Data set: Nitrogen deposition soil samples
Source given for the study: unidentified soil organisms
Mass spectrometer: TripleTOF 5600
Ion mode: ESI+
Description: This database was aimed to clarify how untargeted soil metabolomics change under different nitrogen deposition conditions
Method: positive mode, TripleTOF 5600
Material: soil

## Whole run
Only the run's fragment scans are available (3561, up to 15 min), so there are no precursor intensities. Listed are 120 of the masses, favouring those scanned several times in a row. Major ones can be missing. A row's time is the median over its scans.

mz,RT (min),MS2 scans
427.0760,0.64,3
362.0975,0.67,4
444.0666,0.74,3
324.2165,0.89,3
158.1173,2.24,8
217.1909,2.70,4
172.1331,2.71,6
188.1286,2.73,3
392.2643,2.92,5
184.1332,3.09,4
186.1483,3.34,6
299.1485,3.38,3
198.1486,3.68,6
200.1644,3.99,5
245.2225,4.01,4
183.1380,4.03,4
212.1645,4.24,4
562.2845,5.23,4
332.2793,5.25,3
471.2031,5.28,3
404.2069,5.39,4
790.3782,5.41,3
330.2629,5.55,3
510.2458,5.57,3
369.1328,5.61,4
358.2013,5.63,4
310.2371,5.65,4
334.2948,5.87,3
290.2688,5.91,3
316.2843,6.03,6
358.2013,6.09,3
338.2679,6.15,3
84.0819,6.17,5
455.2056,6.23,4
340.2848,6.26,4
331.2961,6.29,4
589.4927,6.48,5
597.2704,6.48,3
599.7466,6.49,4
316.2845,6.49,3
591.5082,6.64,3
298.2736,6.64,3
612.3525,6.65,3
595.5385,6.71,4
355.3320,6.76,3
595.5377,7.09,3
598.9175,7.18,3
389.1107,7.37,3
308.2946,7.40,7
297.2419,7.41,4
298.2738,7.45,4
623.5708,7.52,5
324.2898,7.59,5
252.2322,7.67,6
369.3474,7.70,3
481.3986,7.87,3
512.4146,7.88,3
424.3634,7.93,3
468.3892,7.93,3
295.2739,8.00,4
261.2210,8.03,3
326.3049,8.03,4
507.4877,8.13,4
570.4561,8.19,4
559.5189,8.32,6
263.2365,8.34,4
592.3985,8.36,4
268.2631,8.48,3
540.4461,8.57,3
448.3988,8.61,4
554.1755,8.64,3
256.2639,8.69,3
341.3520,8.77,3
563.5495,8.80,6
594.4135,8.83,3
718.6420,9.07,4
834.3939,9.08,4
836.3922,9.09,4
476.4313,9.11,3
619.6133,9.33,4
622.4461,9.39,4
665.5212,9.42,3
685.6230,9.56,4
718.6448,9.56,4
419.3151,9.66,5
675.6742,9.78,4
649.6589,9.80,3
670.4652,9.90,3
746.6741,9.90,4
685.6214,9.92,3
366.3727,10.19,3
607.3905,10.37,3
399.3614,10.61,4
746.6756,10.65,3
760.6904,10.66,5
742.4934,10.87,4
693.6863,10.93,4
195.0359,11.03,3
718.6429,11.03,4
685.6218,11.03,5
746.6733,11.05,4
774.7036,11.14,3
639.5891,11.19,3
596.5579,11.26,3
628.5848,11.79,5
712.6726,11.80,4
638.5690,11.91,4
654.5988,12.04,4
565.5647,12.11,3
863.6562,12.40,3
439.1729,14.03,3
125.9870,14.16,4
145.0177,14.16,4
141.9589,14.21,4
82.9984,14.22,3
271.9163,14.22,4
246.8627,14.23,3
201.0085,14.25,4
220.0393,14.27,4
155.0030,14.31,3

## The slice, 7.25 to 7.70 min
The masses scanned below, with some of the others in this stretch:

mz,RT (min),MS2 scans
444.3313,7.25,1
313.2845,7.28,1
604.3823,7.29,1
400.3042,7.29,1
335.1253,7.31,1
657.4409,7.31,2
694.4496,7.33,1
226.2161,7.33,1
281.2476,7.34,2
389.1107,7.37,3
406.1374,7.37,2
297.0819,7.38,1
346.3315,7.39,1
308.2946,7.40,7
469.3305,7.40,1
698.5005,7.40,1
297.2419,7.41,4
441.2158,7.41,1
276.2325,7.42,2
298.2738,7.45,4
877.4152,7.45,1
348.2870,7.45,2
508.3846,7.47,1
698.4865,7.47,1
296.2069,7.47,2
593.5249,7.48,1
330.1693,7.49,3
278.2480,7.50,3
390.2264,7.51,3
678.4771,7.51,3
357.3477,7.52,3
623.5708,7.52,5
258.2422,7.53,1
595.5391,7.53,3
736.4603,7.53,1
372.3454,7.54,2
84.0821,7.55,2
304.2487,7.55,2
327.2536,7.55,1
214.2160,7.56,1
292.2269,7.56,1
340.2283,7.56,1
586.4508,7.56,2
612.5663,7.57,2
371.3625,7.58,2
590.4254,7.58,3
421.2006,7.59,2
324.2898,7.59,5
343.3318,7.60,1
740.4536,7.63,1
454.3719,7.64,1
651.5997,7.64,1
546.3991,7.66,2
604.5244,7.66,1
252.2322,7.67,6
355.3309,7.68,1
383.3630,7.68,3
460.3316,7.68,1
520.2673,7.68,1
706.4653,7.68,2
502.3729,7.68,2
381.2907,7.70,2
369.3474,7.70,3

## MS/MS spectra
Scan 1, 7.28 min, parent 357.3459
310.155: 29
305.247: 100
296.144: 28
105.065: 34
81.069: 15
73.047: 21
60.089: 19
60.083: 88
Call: Ion formula probably C21H45N2O2+. A better scan would help confirm this.

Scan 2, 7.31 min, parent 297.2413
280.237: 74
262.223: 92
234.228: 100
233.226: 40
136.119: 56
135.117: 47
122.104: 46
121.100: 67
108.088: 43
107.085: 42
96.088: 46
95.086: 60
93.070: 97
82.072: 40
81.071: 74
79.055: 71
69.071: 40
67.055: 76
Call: Ion formula C18H33O3+; adduct and structure open.
Fragment ions:
m/z 67.055 C5H7+
m/z 69.071 C5H9+
m/z 79.055 C6H7+
m/z 81.071 C6H9+
m/z 93.070 C7H9+
m/z 95.086 C7H11+
m/z 107.085 C8H11+ (loss of C10H22O3)
m/z 121.100 C9H13+ (loss of C9H20O3)
m/z 135.117 C10H15+ (loss of C8H18O3)
m/z 233.226 C17H29+ (loss of CH2O2 + H2O)

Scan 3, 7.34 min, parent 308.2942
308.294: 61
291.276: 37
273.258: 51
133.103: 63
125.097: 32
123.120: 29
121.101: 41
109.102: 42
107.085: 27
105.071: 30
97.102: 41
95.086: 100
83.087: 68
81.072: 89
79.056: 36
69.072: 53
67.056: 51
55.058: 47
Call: A weak lead: FA 20:2 amide, C20H37NO, [M+H]+.
Fragment ions:
m/z 67.056 C5H7+
m/z 81.072 C6H9+
m/z 83.087 C6H11+
m/z 95.086 C7H11+
m/z 97.102 C7H13+
m/z 105.071 C8H9+
m/z 107.085 C8H11+
m/z 109.102 C8H13+ (loss of C12H25NO)
m/z 121.101 C9H13+ (loss of C11H25NO)
m/z 125.097 C8H13O+ (loss of C12H25N)
m/z 273.258 C20H33+ (loss of H2O + NH3)
m/z 308.294 precursor

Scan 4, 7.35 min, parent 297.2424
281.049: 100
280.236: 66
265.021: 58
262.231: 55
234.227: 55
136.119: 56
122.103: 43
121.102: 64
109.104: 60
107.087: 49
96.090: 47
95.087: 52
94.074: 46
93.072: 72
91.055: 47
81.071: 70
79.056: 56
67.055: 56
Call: Ion formula C18H33O3+; adduct and structure open. Some main peaks are unassigned, so the spectrum may be mixed.

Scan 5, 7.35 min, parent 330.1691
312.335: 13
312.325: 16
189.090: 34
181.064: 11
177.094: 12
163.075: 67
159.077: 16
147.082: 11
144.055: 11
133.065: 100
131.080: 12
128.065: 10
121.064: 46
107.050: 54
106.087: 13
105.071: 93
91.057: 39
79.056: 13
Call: [M+NH4]+ of C19H20O4; probably c1cc(OCC2CO2)ccc1Cc1ccc(OCC2CO2)cc1 or a near isomer.
Fragment ions:
m/z 79.056 C6H7+
m/z 105.071 C8H9+
m/z 107.050 C7H7O+
m/z 121.064 C8H9O+
m/z 133.065 C9H9O+ (loss of C10H15NO3)
m/z 147.082 C10H11O+ (loss of C9H13NO3)
m/z 163.075 C10H11O2+ (loss of C9H13NO2)
m/z 181.064 C13H9O+ (loss of C6H15NO3)
m/z 189.090 C12H13O2+ (loss of C7H11NO2)
Possible structures for C19H20O4 [M+NH4]+ (probability):
0.12 c1cc(OCC2CO2)ccc1Cc1ccc(OCC2CO2)cc1
0.88 not listed

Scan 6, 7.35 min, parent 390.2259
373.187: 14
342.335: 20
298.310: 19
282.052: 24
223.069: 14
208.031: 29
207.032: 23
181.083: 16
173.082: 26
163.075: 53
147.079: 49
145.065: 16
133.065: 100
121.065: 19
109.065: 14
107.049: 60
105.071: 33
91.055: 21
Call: Ion formula probably C22H32NO5+.
Fragment ions:
m/z 91.055 C7H7+
m/z 105.071 C8H9+
m/z 107.049 C7H7O+
m/z 109.065 C7H9O+
m/z 121.065 C8H9O+
m/z 133.065 C9H9O+
m/z 145.065 C10H9O+
m/z 147.079 C10H11O+
m/z 163.075 C10H11O2+
m/z 173.082 C8H13O4+

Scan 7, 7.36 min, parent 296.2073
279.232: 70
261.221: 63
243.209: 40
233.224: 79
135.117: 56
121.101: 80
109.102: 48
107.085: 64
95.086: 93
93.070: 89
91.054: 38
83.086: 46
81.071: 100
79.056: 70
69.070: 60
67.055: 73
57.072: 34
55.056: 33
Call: By mass alone: 109.102 C8H13+, 95.086 C7H11+, 93.070 C7H9+, 83.086 C6H11+, 81.071 C6H9+, 69.070 C5H9+, 67.055 C5H7+. Ranked ion formulas (unconfirmed): C13H30NO6+ 0.23. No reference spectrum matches.

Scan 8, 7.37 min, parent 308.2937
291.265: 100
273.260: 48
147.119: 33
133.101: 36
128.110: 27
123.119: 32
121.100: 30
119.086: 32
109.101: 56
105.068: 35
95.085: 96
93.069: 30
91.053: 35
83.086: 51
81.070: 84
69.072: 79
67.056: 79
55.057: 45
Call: Likely formula C20H37NO ([M+H]+, ion C20H38NO+).
Fragment ions:
m/z 67.056 C5H7+
m/z 81.070 C6H9+
m/z 83.086 C6H11+
m/z 91.053 C7H7+
m/z 93.069 C7H9+
m/z 95.085 C7H11+
m/z 109.101 C8H13+ (loss of C12H25NO)
m/z 119.086 C9H11+
m/z 121.100 C9H13+ (loss of C11H25NO)
m/z 133.101 C10H13+
m/z 273.260 C20H33+ (loss of H2O + NH3)
m/z 291.265 C20H35O+ (loss of NH3)

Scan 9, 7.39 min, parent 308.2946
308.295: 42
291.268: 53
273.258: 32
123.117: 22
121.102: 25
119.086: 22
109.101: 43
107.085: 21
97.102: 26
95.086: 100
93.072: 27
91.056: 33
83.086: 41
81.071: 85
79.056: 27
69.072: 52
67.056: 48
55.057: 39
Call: Likely formula C20H37NO ([M+H]+, ion C20H38NO+).
Fragment ions:
m/z 79.056 C6H7+
m/z 81.071 C6H9+
m/z 83.086 C6H11+
m/z 91.056 C7H7+
m/z 95.086 C7H11+
m/z 97.102 C7H13+
m/z 107.085 C8H11+
m/z 109.101 C8H13+ (loss of C12H25NO)
m/z 119.086 C9H11+
m/z 121.102 C9H13+ (loss of C11H25NO)
m/z 123.117 C9H15+ (loss of C11H23NO)
m/z 273.258 C20H33+ (loss of H2O + NH3)
m/z 291.268 C20H35O+ (loss of NH3)
m/z 308.295 precursor

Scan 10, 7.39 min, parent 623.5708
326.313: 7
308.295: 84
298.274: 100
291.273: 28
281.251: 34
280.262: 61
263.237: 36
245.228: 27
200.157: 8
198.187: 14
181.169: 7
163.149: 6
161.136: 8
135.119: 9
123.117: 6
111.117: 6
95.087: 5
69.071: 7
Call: By mass alone: 163.149 C12H19+, 111.117 C8H15+, 95.087 C7H11+, 69.071 C5H9+. No formula scored well. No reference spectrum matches.

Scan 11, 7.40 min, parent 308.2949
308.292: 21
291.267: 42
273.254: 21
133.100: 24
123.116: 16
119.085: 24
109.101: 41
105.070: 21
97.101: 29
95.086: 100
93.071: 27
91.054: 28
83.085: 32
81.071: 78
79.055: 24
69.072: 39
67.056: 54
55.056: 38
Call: Likely formula C20H37NO ([M+H]+, ion C20H38NO+).
Fragment ions:
m/z 55.056 C4H7+
m/z 67.056 C5H7+
m/z 79.055 C6H7+
m/z 81.071 C6H9+
m/z 83.085 C6H11+
m/z 91.054 C7H7+
m/z 93.071 C7H9+
m/z 95.086 C7H11+
m/z 97.101 C7H13+
m/z 105.070 C8H9+
m/z 109.101 C8H13+ (loss of C12H25NO)
m/z 119.085 C9H11+
m/z 123.116 C9H15+ (loss of C11H23NO)
m/z 133.100 C10H13+
m/z 291.267 C20H35O+ (loss of NH3)
m/z 308.292 precursor

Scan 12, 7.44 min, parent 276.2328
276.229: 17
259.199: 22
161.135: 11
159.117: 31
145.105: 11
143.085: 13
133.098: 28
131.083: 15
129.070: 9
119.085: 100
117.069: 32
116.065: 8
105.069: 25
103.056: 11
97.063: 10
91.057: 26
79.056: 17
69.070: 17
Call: Ion formula probably C18H30NO+.
Fragment ions:
m/z 69.070 C5H9+
m/z 103.056 C8H7+ (loss of C10H23NO)
m/z 105.069 C8H9+ (loss of C10H21NO)
m/z 117.069 C9H9+ (loss of C9H21NO)
m/z 119.085 C9H11+ (loss of C9H19NO)
m/z 129.070 C10H9+
m/z 143.085 C11H11+
m/z 159.117 C12H15+ (loss of C6H15NO)
m/z 276.229 precursor

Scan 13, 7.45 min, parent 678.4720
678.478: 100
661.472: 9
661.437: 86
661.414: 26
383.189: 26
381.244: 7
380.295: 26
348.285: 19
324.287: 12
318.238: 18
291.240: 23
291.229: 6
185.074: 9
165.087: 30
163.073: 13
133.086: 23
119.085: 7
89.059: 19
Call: Ion formula probably C35H68NO11+. A better scan would help confirm this.
Fragment ions:
m/z 89.059 C4H9O2+
m/z 119.085 C9H11+
m/z 133.086 C6H13O3+
m/z 291.229 C19H31O2+
m/z 324.287 C20H38NO2+
m/z 381.244 C18H37O8+
m/z 383.189 C16H31O10+
m/z 678.478 precursor

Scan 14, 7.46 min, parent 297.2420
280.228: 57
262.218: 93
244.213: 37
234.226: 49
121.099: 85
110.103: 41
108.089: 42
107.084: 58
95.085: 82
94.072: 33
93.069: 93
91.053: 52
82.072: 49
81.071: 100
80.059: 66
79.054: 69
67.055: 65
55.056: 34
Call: Ion formula C18H33O3+; adduct and structure open. Some main peaks are unassigned, so the spectrum may be mixed.

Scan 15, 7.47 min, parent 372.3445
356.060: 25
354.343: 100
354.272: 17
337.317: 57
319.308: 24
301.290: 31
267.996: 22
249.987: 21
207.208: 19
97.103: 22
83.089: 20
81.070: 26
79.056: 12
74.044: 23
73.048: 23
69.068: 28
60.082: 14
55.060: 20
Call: Ion formula probably C22H46NO3+. A better scan would help confirm this. Some main peaks are unassigned, so the spectrum may be mixed.

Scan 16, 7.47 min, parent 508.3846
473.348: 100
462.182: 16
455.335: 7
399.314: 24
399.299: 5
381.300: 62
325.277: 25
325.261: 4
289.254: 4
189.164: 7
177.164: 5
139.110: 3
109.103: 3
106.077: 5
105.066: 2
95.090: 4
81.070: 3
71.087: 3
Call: Likely formula C26H50O8 ([M+NH4]+, ion C26H54NO8+).
Fragment ions:
m/z 177.164 C13H21+
m/z 189.164 C14H21+
m/z 381.300 C23H41O4+
m/z 399.314 C23H43O5+
m/z 455.335 C26H47O6+ (loss of 2 H2O + NH3)
m/z 473.348 C26H49O7+ (loss of H2O + NH3)
Possible structures for C26H50O8 [M+NH4]+ (probability):
0.44 bis(2,3-dihydroxypropyl) icosanedioate, O=C(CCCCCCCCCCCCCCCCCCC(=O)OCC(O)CO)OCC(O)CO
0.06 O=C(CCCCCCCCCCCCCCCCCCC(=O)OC(CO)CO)OC(CO)CO (in silico)
0.03 bis(2,3-dihydroxypropyl) 2-ethyloctadecanedioate, CCC(CCCCCCCCCCCCCCCC(=O)OCC(O)CO)C(=O)OCC(O)CO
0.47 not listed

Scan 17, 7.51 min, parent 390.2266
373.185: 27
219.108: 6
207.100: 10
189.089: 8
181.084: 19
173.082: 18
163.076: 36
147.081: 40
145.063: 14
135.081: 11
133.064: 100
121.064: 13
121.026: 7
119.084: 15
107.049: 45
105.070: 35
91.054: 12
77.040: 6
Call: Ion formula C22H32NO5+; adduct and structure open.
Fragment ions:
m/z 77.040 C6H5+
m/z 91.054 C7H7+
m/z 105.070 C8H9+
m/z 107.049 C7H7O+
m/z 119.084 C9H11+
m/z 121.064 C8H9O+
m/z 133.064 C9H9O+
m/z 135.081 C9H11O+
m/z 147.081 C10H11O+
m/z 163.076 C10H11O2+
m/z 173.082 C8H13O4+
m/z 207.100 C12H15O3+ (loss of C10H17NO2)

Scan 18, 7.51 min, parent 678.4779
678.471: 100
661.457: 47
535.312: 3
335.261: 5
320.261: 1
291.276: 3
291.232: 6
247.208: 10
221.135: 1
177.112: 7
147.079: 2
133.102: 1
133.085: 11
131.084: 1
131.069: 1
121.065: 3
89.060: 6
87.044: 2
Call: Likely formula C35H64O11 ([M+NH4]+, ion C35H68NO11+).
Fragment ions:
m/z 89.060 C4H9O2+
m/z 121.065 C8H9O+
m/z 133.085 C6H13O3+
m/z 177.112 C8H17O4+
m/z 291.232 C19H31O2+
m/z 535.312 C26H47O11+ (loss of C9H21N)
m/z 661.457 C35H65O11+ (loss of NH3)
m/z 678.471 precursor
Possible structures for C35H64O11 [M+NH4]+ (probability):
0.49 CCCCCCCCCc1ccc(OCCOCCOCCOCCOCCOCCOCCOCCOCCOCCO)cc1
0.09 CCCCCCCCCc1ccccc1OCCOCCOCCOCCOCCOCCOCCOCCOCCOCCO
0.04 CCC(C)CCC(CC)c1ccc(OCCOCCOCCOCCOCCOCCOCCOCCOCCOCCO)cc1
0.04 CC(C)C(C)CC(C)(C)c1ccc(OCCOCCOCCOCCOCCOCCOCCOCCOCCOCCO)cc1
0.34 not listed

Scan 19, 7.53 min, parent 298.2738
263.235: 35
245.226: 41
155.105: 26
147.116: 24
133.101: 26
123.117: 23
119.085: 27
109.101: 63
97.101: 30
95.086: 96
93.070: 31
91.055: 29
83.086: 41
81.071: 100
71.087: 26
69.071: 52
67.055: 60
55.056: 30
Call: Ion formula C18H36NO2+; adduct and structure open.
Fragment ions:
m/z 67.055 C5H7+
m/z 69.071 C5H9+
m/z 71.087 C5H11+
m/z 81.071 C6H9+
m/z 83.086 C6H11+
m/z 91.055 C7H7+
m/z 93.070 C7H9+
m/z 95.086 C7H11+
m/z 97.101 C7H13+
m/z 109.101 C8H13+ (loss of C10H23NO2)
m/z 119.085 C9H11+
m/z 123.117 C9H15+ (loss of C9H21NO2)
m/z 133.101 C10H13+
m/z 147.116 C11H15+
m/z 155.105 C9H15O2+ (loss of C9H21N)
m/z 245.226 C18H29+ (loss of 2 H2O + NH3)
m/z 263.235 C18H31O+ (loss of H2O + NH3)

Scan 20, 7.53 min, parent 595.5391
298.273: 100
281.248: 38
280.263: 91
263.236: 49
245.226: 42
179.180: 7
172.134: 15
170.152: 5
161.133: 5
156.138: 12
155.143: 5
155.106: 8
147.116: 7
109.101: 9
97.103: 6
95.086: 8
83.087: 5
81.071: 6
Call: Ion formula C36H71N2O4+; adduct and structure open.
Fragment ions:
m/z 81.071 C6H9+
m/z 83.087 C6H11+
m/z 95.086 C7H11+
m/z 109.101 C8H13+
m/z 147.116 C11H15+
m/z 155.106 C9H15O2+
m/z 155.143 C10H19O+
m/z 156.138 C9H18NO+
m/z 161.133 C12H17+
m/z 170.152 C10H20NO+
m/z 172.134 C9H18NO2+
m/z 179.180 C13H23+
m/z 245.226 C18H29+
m/z 263.236 C18H31O+
m/z 280.263 C18H34NO+
m/z 281.248 C18H33O2+
m/z 298.273 C18H36NO2+

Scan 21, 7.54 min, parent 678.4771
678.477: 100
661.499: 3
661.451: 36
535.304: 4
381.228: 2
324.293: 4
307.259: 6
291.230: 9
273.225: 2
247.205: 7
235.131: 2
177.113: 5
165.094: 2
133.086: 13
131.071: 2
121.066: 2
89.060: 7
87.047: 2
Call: Likely formula C35H64O11 ([M+NH4]+, ion C35H68NO11+).
Fragment ions:
m/z 89.060 C4H9O2+
m/z 121.066 C8H9O+
m/z 131.071 C6H11O3+
m/z 133.086 C6H13O3+
m/z 177.113 C8H17O4+
m/z 235.131 C14H19O3+
m/z 247.205 C17H27O+
m/z 291.230 C19H31O2+
m/z 324.293 C20H38NO2+
m/z 661.451 C35H65O11+ (loss of NH3)
m/z 678.477 precursor
Possible structures for C35H64O11 [M+NH4]+ (probability):
0.49 CCCCCCCCCc1ccc(OCCOCCOCCOCCOCCOCCOCCOCCOCCOCCO)cc1
0.09 CCCCCCCCCc1ccccc1OCCOCCOCCOCCOCCOCCOCCOCCOCCOCCO
0.04 CCC(C)CCC(CC)c1ccc(OCCOCCOCCOCCOCCOCCOCCOCCOCCOCCO)cc1
0.04 CC(C)C(C)CC(C)(C)c1ccc(OCCOCCOCCOCCOCCOCCOCCOCCOCCOCCO)cc1
0.34 not listed

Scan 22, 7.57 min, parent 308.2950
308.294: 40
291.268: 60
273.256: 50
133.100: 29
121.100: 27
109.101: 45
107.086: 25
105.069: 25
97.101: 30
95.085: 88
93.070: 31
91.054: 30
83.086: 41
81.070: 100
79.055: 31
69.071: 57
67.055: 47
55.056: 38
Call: Ion formula C20H38NO+; adduct and structure open.
Fragment ions:
m/z 67.055 C5H7+
m/z 69.071 C5H9+
m/z 79.055 C6H7+
m/z 81.070 C6H9+
m/z 83.086 C6H11+
m/z 91.054 C7H7+
m/z 93.070 C7H9+
m/z 95.085 C7H11+
m/z 97.101 C7H13+
m/z 105.069 C8H9+
m/z 107.086 C8H11+
m/z 109.101 C8H13+ (loss of C12H25NO)
m/z 121.100 C9H13+ (loss of C11H25NO)
m/z 133.100 C10H13+
m/z 273.256 C20H33+ (loss of H2O + NH3)
m/z 291.268 C20H35O+ (loss of NH3)
m/z 308.294 precursor

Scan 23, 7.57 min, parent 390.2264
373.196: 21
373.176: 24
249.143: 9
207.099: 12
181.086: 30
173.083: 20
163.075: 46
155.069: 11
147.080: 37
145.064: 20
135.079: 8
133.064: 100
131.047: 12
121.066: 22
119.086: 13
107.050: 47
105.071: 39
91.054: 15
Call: Ion formula C22H32NO5+; adduct and structure open.
Fragment ions:
m/z 91.054 C7H7+
m/z 105.071 C8H9+
m/z 107.050 C7H7O+
m/z 119.086 C9H11+
m/z 121.066 C8H9O+
m/z 133.064 C9H9O+
m/z 135.079 C9H11O+
m/z 145.064 C10H9O+
m/z 147.080 C10H11O+
m/z 155.069 C8H11O3+
m/z 163.075 C10H11O2+
m/z 173.083 C8H13O4+
m/z 181.086 C10H13O3+

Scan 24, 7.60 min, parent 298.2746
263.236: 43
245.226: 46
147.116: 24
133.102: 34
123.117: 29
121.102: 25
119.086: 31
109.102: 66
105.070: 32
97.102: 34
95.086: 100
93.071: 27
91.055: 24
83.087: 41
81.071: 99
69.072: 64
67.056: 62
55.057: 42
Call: Ion formula C18H36NO2+; adduct and structure open.
Fragment ions:
m/z 67.056 C5H7+
m/z 81.071 C6H9+
m/z 83.087 C6H11+
m/z 91.055 C7H7+
m/z 93.071 C7H9+
m/z 95.086 C7H11+
m/z 97.102 C7H13+
m/z 105.070 C8H9+
m/z 109.102 C8H13+ (loss of C10H23NO2)
m/z 119.086 C9H11+
m/z 121.102 C9H13+
m/z 123.117 C9H15+ (loss of C9H21NO2)
m/z 133.102 C10H13+
m/z 147.116 C11H15+
m/z 245.226 C18H29+ (loss of 2 H2O + NH3)
m/z 263.236 C18H31O+ (loss of H2O + NH3)

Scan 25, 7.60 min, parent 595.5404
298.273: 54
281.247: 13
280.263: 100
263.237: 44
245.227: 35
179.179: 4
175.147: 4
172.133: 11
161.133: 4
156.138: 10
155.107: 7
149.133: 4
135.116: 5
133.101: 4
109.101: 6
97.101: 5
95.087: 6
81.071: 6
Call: Ion formula C36H71N2O4+; adduct and structure open.
Fragment ions:
m/z 81.071 C6H9+
m/z 95.087 C7H11+
m/z 97.101 C7H13+
m/z 109.101 C8H13+
m/z 133.101 C10H13+
m/z 135.116 C10H15+
m/z 149.133 C11H17+
m/z 155.107 C9H15O2+
m/z 156.138 C9H18NO+
m/z 161.133 C12H17+
m/z 172.133 C9H18NO2+
m/z 175.147 C13H19+
m/z 179.179 C13H23+
m/z 245.227 C18H29+
m/z 263.237 C18H31O+
m/z 280.263 C18H34NO+
m/z 281.247 C18H33O2+
m/z 298.273 C18H36NO2+

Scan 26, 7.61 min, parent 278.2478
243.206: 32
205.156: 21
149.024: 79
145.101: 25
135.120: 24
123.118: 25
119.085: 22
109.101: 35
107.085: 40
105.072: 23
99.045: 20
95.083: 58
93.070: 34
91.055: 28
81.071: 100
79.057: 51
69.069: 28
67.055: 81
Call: Ion formula C18H32NO+; adduct and structure open.
Fragment ions:
m/z 67.055 C5H7+
m/z 69.069 C5H9+
m/z 81.071 C6H9+ (loss of C12H23NO)
m/z 91.055 C7H7+ (loss of C11H25NO)
m/z 93.070 C7H9+ (loss of C11H23NO)
m/z 107.085 C8H11+ (loss of C10H21NO)
m/z 109.101 C8H13+ (loss of C10H19NO)
m/z 119.085 C9H11+ (loss of C9H21NO)
m/z 123.118 C9H15+ (loss of C9H17NO)
m/z 145.101 C11H13+

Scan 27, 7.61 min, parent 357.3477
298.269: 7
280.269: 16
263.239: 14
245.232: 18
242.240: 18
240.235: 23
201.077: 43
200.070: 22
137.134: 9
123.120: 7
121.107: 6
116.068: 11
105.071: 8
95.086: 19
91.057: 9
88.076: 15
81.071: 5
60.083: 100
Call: Ion formula probably C21H45N2O2+. A better scan would help confirm this. Some main peaks are unassigned, so the spectrum may be mixed.

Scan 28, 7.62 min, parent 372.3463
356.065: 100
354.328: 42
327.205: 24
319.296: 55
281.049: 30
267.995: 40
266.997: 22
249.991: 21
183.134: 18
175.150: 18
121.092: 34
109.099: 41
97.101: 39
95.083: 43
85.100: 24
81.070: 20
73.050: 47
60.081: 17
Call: Ion formula probably C22H46NO3+. A better scan would help confirm this. Some main peaks are unassigned, so the spectrum may be mixed.

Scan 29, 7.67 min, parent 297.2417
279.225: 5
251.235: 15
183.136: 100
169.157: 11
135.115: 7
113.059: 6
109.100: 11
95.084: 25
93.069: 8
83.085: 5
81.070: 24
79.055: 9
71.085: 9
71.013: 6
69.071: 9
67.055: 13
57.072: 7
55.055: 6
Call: Ion formula C18H33O3+; adduct and structure open.
Fragment ions:
m/z 55.055 C4H7+
m/z 67.055 C5H7+
m/z 69.071 C5H9+
m/z 71.013 C3H3O2+
m/z 71.085 C5H11+
m/z 79.055 C6H7+
m/z 81.070 C6H9+
m/z 83.085 C6H11+
m/z 93.069 C7H9+
m/z 95.084 C7H11+
m/z 109.100 C8H13+ (loss of C10H20O3)
m/z 113.059 C6H9O2+ (loss of C12H24O)
m/z 135.115 C10H15+ (loss of C8H18O3)
m/z 169.157 C11H21O+ (loss of C7H12O2)
m/z 183.136 C11H19O2+ (loss of C7H14O)
m/z 251.235 C17H31O+ (loss of CH2O2)

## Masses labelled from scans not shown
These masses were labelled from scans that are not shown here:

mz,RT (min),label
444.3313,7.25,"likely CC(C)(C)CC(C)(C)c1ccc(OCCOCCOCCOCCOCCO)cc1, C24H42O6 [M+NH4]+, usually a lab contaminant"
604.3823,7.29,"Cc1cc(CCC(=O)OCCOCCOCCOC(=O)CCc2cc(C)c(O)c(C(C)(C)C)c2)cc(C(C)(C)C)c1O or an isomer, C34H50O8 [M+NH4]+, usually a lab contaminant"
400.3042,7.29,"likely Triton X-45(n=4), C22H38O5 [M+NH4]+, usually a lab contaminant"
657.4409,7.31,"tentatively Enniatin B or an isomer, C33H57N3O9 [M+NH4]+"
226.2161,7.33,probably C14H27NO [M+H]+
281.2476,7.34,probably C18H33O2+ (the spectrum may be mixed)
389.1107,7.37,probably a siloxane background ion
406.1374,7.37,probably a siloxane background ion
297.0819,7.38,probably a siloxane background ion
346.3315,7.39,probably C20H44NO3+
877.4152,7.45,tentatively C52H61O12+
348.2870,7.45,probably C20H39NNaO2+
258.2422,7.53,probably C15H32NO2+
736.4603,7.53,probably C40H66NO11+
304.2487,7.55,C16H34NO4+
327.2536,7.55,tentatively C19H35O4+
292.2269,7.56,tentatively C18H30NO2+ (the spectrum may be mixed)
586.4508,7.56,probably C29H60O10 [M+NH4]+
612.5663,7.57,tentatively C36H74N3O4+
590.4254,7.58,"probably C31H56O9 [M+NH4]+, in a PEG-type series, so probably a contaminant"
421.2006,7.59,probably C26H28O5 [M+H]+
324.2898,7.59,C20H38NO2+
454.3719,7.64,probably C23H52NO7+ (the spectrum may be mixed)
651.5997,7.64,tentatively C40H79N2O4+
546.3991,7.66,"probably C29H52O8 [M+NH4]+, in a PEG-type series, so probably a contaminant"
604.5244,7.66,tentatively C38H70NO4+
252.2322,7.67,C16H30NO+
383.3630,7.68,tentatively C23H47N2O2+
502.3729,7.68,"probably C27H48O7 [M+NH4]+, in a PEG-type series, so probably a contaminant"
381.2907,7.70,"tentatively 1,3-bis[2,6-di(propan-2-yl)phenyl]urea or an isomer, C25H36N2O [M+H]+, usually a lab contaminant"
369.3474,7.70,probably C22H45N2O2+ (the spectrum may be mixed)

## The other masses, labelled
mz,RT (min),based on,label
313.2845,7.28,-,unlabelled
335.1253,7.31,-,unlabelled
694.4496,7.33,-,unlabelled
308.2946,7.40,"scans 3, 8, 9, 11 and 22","tentatively FA 20:2 amide, C20H37NO [M+H]+"
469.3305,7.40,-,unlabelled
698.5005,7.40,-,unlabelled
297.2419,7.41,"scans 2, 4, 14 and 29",C18H33O3+
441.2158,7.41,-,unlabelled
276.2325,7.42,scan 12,tentatively C18H30NO+
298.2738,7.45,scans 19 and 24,C18H36NO2+
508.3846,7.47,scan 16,probably C26H50O8 [M+NH4]+
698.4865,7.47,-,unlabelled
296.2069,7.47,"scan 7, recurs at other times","unlabelled (perhaps background, or a peak's tail)"
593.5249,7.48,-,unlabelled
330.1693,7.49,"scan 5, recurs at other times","likely c1cc(OCC2CO2)ccc1Cc1ccc(OCC2CO2)cc1 or an isomer, C19H20O4 [M+NH4]+, usually a lab contaminant (perhaps background, or a peak's tail)"
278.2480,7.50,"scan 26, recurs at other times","C18H32NO+ (perhaps background, or a peak's tail)"
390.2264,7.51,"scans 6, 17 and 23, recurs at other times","tentatively C22H32NO5+ (perhaps background, or a peak's tail)"
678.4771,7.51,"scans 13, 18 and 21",probably C35H64O11 [M+NH4]+
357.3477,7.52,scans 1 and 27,tentatively C21H45N2O2+
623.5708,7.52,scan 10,unlabelled
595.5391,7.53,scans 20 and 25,C36H71N2O4+
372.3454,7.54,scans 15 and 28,tentatively C22H46NO3+ (the spectrum may be mixed)
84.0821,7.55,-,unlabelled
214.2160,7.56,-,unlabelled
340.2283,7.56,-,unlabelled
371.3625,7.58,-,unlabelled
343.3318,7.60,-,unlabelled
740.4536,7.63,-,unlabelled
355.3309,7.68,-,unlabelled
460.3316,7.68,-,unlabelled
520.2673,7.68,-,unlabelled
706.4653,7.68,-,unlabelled